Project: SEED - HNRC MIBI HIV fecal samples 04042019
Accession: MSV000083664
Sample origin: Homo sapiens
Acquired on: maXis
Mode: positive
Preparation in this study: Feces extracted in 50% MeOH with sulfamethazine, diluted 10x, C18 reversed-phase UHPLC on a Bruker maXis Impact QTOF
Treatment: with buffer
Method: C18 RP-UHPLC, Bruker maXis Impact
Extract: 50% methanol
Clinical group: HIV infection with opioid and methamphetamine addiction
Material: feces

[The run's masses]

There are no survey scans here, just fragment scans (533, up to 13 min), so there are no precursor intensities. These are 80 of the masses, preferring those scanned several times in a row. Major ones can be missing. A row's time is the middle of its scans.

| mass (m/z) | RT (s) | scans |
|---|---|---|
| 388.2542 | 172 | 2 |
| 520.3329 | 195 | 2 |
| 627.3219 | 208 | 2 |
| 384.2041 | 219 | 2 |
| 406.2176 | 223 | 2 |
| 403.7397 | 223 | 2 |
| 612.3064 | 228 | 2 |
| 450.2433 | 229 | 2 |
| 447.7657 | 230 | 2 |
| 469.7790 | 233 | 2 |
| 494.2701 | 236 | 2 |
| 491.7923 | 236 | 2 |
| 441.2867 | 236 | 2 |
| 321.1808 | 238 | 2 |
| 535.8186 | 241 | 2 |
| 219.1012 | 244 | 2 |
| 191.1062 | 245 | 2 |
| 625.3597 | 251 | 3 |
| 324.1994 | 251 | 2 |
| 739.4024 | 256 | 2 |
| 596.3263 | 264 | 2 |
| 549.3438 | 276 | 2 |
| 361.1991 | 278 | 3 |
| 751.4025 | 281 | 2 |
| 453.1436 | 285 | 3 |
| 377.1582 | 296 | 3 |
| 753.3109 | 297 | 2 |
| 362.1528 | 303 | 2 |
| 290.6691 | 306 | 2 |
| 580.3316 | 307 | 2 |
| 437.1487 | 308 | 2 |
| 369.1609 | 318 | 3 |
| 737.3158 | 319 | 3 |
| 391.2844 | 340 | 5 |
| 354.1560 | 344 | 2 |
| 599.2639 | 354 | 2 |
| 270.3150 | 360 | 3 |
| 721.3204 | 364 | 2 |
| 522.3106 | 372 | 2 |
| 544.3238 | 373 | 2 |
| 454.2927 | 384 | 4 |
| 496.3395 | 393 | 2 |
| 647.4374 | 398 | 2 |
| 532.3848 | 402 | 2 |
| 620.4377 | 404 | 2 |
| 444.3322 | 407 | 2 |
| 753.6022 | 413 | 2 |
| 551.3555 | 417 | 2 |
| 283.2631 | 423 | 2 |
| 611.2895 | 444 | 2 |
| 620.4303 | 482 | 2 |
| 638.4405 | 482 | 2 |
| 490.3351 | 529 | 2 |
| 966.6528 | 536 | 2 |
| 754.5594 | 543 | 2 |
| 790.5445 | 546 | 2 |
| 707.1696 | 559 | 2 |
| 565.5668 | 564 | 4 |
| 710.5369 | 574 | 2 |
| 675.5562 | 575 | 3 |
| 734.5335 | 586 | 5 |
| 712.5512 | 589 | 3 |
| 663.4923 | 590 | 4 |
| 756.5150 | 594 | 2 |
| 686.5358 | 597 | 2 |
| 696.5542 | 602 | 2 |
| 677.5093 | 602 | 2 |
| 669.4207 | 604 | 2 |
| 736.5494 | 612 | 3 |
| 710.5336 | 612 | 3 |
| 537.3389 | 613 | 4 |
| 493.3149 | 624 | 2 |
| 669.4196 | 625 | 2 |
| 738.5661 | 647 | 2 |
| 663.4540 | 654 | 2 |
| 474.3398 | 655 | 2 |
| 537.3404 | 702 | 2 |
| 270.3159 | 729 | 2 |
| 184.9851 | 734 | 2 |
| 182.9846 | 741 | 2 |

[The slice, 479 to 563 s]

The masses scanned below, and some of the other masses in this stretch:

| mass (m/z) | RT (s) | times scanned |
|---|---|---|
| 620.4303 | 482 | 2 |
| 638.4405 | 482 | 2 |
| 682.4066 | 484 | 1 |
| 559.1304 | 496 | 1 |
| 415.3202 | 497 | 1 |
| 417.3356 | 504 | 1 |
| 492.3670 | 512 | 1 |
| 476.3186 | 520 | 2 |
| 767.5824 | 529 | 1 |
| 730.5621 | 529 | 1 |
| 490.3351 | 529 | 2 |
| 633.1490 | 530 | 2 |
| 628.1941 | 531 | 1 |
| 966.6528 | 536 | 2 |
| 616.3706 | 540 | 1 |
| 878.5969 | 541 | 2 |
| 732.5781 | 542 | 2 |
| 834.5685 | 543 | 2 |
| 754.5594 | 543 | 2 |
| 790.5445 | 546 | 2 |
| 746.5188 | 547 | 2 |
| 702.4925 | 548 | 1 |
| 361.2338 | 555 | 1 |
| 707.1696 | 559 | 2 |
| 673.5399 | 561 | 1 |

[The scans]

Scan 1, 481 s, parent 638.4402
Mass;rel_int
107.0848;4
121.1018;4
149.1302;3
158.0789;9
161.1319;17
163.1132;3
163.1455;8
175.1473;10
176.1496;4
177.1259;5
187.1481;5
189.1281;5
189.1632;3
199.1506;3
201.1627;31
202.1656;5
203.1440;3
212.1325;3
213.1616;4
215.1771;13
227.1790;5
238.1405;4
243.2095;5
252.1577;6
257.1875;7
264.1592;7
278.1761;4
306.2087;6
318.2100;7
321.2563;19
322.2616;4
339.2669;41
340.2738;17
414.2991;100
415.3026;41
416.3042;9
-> Likely formula C39H59NO6 ([M+H]+, ion C39H60NO6+).
Fragment ions: 107.0848: C8H11+ | 121.1018: C9H13+ | 161.1319: C12H17+ | 175.1473: C13H19+ | 187.1481: C14H19+ | 201.1627: C15H21+ | 227.1790: C17H23+ | 243.2095: C18H27+ | 264.1592: C15H22NO3+ | 321.2563: C24H33+ | 339.2669: C24H35O+ | 414.2991: C26H40NO3+
Candidates for C39H59NO6 [M+H]+, with the chance of each: CC(C)Cc1ccc(C(C)C(=O)OC2CCC3(C)C(C2)CC(O)C2C3CCC3(C)C(C(C)CCC(=O)NCC(=O)O)CCC23)cc1 (in silico), p=14% | CC(C)Cc1ccc(C(C)C(=O)OC2CC3CC(O)CCC3(C)C3CCC4(C)C(C(C)CCC(=O)NCC(=O)O)CCC4C23)cc1 (in silico), p=4% | other, p=82%

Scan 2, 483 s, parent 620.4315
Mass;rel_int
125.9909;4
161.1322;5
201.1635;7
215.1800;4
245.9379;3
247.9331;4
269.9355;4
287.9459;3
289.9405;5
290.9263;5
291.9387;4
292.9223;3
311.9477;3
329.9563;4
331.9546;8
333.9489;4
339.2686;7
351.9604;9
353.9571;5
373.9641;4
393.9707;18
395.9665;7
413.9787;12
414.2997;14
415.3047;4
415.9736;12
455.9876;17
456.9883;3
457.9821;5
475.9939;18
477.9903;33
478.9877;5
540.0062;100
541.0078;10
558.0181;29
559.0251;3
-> Best ion formula, uncertain: C39H58NO5+. This ion alone may not settle the call. Much of the strong signal is not assigned to this ion.

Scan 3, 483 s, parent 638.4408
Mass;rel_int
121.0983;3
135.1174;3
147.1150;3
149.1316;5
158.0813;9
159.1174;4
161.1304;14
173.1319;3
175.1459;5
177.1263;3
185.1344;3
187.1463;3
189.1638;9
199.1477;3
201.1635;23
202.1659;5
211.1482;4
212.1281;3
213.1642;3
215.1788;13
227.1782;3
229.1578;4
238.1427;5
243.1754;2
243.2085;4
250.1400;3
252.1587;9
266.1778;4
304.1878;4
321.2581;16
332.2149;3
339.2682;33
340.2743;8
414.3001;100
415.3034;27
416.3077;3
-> Likely formula C39H59NO6 ([M+H]+, ion C39H60NO6+).
Fragment ions: 149.1316: C11H17+ | 158.0813: C7H12NO3+ | 189.1638: C14H21+ | 201.1635: C15H21+ | 215.1788: C16H23+ | 238.1427: C13H20NO3+ | 252.1587: C14H22NO3+ | 339.2682: C24H35O+ | 414.3001: C26H40NO3+
Candidates for C39H59NO6 [M+H]+, with the chance of each: CC(C)Cc1ccc(C(C)C(=O)OC2CCC3(C)C(C2)CC(O)C2C3CCC3(C)C(C(C)CCC(=O)NCC(=O)O)CCC23)cc1 (in silico), p=14% | CC(C)Cc1ccc(C(C)C(=O)OC2CC3CC(O)CCC3(C)C3CCC4(C)C(C(C)CCC(=O)NCC(=O)O)CCC4C23)cc1 (in silico), p=4% | other, p=82%

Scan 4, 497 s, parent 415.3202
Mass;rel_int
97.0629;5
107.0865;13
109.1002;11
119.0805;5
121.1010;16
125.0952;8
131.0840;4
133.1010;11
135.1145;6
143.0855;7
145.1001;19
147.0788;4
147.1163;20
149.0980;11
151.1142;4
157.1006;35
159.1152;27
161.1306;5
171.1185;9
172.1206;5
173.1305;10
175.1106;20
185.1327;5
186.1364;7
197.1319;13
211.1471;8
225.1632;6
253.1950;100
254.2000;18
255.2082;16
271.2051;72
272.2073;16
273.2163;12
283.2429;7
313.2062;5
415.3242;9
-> Likely diosgenin, CC1CCC2(OC1)OC1CC3C4CC=C5CC(O)CCC5(C)C4CCC3(C)C1C2C or a close isomer (C27H42O3, [M+H]+).
Fragment ions: 109.1002: C8H13+ | 121.1010: C9H13+ | 125.0952: C8H13O+ | 133.1010: C10H13+ | 143.0855: C11H11+ | 145.1001: C11H13+ | 147.1163: C11H15+ | 157.1006: C12H13+ | 175.1106: C12H15O+ | 185.1327: C14H17+ | 197.1319: C15H17+ | 211.1471: C16H19+ | 225.1632: C17H21+ | 253.1950: C19H25+ | 271.2051: C19H27O+ | 415.3242: C27H43O3+ precursor
Candidates for C27H42O3 [M+H]+, with the chance of each: diosgenin, CC1CCC2(OC1)OC1CC3C4CC=C5CC(O)CCC5(C)C4CCC3(C)C1C2C, p=43% | CC1CCC2(OC1)OC1CC3C4CC(O)C5CC=CCC5(C)C4CCC3(C)C1C2C, p=7% | Pseudodiosgenin, CC1=C(CCC(C)CO)OC2CC3C4CC=C5CC(O)CCC5(C)C4CCC3(C)C12, p=4% | other, p=46%

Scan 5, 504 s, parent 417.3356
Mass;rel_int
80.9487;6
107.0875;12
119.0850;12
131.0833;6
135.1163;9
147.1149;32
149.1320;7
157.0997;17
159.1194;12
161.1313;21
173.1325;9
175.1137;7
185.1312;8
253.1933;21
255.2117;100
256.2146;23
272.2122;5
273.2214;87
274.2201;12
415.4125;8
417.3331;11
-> Low-mass fragments fit 173.1325 C13H17+, 149.1320 C11H17+, 135.1163 C10H15+, 119.0850 C9H11+. No formula scored well. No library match.

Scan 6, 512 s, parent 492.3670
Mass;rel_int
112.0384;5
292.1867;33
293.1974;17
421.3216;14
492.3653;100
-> Likely formula C27H51NO5 ([M+Na]+, ion C27H51NNaO5+).

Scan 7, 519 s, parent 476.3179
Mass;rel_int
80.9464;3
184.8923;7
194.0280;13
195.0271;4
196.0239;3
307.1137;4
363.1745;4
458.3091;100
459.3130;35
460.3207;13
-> Best ion formula, uncertain: C28H46NO3S+.
Fragment ions: 458.3091: C28H44NO2S+ loss of H2O

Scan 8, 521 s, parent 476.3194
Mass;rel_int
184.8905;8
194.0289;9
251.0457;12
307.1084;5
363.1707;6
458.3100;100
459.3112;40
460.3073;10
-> Best ion formula, uncertain: C28H46NO3S+.

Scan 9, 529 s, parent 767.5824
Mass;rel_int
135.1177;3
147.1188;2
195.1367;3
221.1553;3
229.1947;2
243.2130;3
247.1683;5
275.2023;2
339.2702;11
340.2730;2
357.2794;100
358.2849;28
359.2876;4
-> Composition C48H79O7+; not identified further.

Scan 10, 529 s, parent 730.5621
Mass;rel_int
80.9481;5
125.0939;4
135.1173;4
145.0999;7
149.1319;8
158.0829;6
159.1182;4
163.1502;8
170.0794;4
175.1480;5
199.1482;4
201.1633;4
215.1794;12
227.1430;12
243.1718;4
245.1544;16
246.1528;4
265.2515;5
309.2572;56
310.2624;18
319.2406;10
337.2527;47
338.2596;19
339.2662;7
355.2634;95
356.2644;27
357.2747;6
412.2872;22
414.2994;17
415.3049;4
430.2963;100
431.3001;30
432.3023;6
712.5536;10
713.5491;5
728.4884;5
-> Likely formula C44H75NO7 ([M+H]+, ion C44H76NO7+). Likely class: Steroids and steroid derivatives.
Fragment ions: 145.0999: C11H13+ | 149.1319: C11H17+ | 175.1480: C13H19+ | 201.1633: C15H21+ | 215.1794: C16H23+ | 227.1430: C16H19O+ | 265.2515: C18H33O+ | 309.2572: C23H33+ | 319.2406: C24H31+ | 337.2527: C24H33O+ | 338.2596: C24H34O+• | 355.2634: C24H35O2+ | 414.2994: C26H40NO3+
Candidates for C44H75NO7 [M+H]+, with the chance of each: CCCCCCC(O)CCCCCCCCCCC(=O)OC1CCC2(C)C(CCC3C2CC(=O)C2(C)C(C(C)CCC(=O)NCC(=O)O)CCC32)C1 (in silico), p=22% | other, p=78%

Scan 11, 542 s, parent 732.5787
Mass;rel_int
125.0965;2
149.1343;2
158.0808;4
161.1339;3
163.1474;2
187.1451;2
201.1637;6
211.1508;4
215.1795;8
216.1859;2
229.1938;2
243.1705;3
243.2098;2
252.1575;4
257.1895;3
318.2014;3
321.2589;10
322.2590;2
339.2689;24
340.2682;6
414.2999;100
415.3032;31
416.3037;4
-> Likely formula C44H77NO7 ([M+H]+, ion C44H78NO7+).
Fragment ions: 158.0808: C7H12NO3+ | 201.1637: C15H21+ | 215.1795: C16H23+ | 414.2999: C26H40NO3+
Candidates for C44H77NO7 [M+H]+, with the chance of each: CCCCCCC(O)CCCCCCCCCCC(=O)OC1CCC2(C)C(CCC3C2CC(O)C2(C)C(C(C)CCC(=O)NCC(=O)O)CCC32)C1 (in silico), p=16% | other, p=84%

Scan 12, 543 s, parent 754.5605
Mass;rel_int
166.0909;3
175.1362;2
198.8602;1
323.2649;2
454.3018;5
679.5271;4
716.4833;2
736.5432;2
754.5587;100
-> Comes out with scan 11, and together they fit one molecule, C44H77NO7, as [M+H]+ there and [M+Na]+ here. That would make the ion C44H77NNaO7+.

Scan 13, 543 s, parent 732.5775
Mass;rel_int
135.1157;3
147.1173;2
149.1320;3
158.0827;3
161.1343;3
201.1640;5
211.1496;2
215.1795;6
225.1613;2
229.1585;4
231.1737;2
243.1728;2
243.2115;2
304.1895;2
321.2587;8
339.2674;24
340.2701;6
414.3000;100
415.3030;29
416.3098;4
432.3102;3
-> Likely formula C44H77NO7 ([M+H]+, ion C44H78NO7+).
Fragment ions: 201.1640: C15H21+ | 215.1795: C16H23+ | 229.1585: C16H21O+ | 339.2674: C24H35O+ | 414.3000: C26H40NO3+
Candidates for C44H77NO7 [M+H]+, with the chance of each: CCCCCCC(O)CCCCCCCCCCC(=O)OC1CCC2(C)C(CCC3C2CC(O)C2(C)C(C(C)CCC(=O)NCC(=O)O)CCC32)C1 (in silico), p=16% | other, p=84%

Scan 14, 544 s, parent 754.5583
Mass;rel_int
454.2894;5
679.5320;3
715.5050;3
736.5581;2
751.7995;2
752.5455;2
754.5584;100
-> Appears at about the same time as scan 11, and together they fit one molecule, C44H77NO7, as [M+H]+ there and [M+Na]+ here. That would make the ion C44H77NNaO7+.

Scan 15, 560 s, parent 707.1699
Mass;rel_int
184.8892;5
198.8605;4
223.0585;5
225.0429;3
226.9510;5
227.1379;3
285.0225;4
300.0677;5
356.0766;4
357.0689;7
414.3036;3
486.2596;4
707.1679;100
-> Likely siloxane background ion. A better scan would help confirm this.

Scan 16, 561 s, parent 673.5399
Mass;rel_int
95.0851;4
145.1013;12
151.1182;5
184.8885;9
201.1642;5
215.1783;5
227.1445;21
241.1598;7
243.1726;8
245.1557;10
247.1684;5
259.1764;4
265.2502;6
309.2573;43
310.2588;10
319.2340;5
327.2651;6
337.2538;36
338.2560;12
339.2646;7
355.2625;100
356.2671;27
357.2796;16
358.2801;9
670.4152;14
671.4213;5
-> Likely CCCCCCCCC=CCCCCCCCC(=O)OC1CCC2(C)C(C1)CC(O)C1C2CC(O)C2(C)C(C(C)CCC(=O)O)CCC12 or a close isomer (C42H72O6, [M+H]+). Likely class: Steroids and steroid derivatives. A better scan would help confirm this.
Fragment ions: 95.0851: C7H11+ | 145.1013: C11H13+ | 201.1642: C15H21+ | 215.1783: C16H23+ | 247.1684: C16H23O2+ | 309.2573: C23H33+ | 355.2625: C24H35O2+

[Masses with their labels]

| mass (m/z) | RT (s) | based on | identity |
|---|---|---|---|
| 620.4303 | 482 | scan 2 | tentatively C39H58NO5+ (the spectrum may be mixed) |
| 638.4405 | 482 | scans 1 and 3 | probably C39H59NO6 [M+H]+ |
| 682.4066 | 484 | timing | probably [M+2Na-H]+ of the molecule that gives 638.4405 (C39H59NO6) |
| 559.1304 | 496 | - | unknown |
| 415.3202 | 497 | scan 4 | likely diosgenin or an isomer, C27H42O3 [M+H]+ |
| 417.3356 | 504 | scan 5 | unknown |
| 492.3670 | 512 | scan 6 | probably C27H51NO5 [M+Na]+ |
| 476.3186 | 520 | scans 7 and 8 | tentatively C28H46NO3S+ |
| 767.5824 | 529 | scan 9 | probably C48H79O7+ |
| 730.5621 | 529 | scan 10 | probably C44H75NO7 [M+H]+ |
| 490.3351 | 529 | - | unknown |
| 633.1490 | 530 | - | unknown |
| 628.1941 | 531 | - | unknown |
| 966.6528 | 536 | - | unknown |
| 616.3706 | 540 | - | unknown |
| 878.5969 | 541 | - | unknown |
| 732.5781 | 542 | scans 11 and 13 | probably C44H77NO7 [M+H]+ |
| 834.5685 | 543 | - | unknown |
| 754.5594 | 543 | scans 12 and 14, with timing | probably [M+Na]+ of the molecule that gives 732.5781 (C44H77NO7) |
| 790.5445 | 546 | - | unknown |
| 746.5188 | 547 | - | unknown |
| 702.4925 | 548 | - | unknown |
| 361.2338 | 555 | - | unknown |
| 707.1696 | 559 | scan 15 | probably a siloxane background ion |
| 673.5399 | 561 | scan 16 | likely CCCCCCCCC=CCCCCCCCC(=O)OC1CCC2(C)C(C1)CC(O)C1C2CC(O)C2(C)C(C(C)CCC(=O)O)CCC12 or an isomer, C42H72O6 [M+H]+ |

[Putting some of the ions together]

- At 482 s, 2 masses probably come from one molecule, C39H59NO6: 638.4405 [M+H]+ and 682.4066 [M+2Na-H]+.
- At 542 s, 2 masses probably come from one molecule, C44H77NO7: 732.5781 [M+H]+ and 754.5594 [M+Na]+.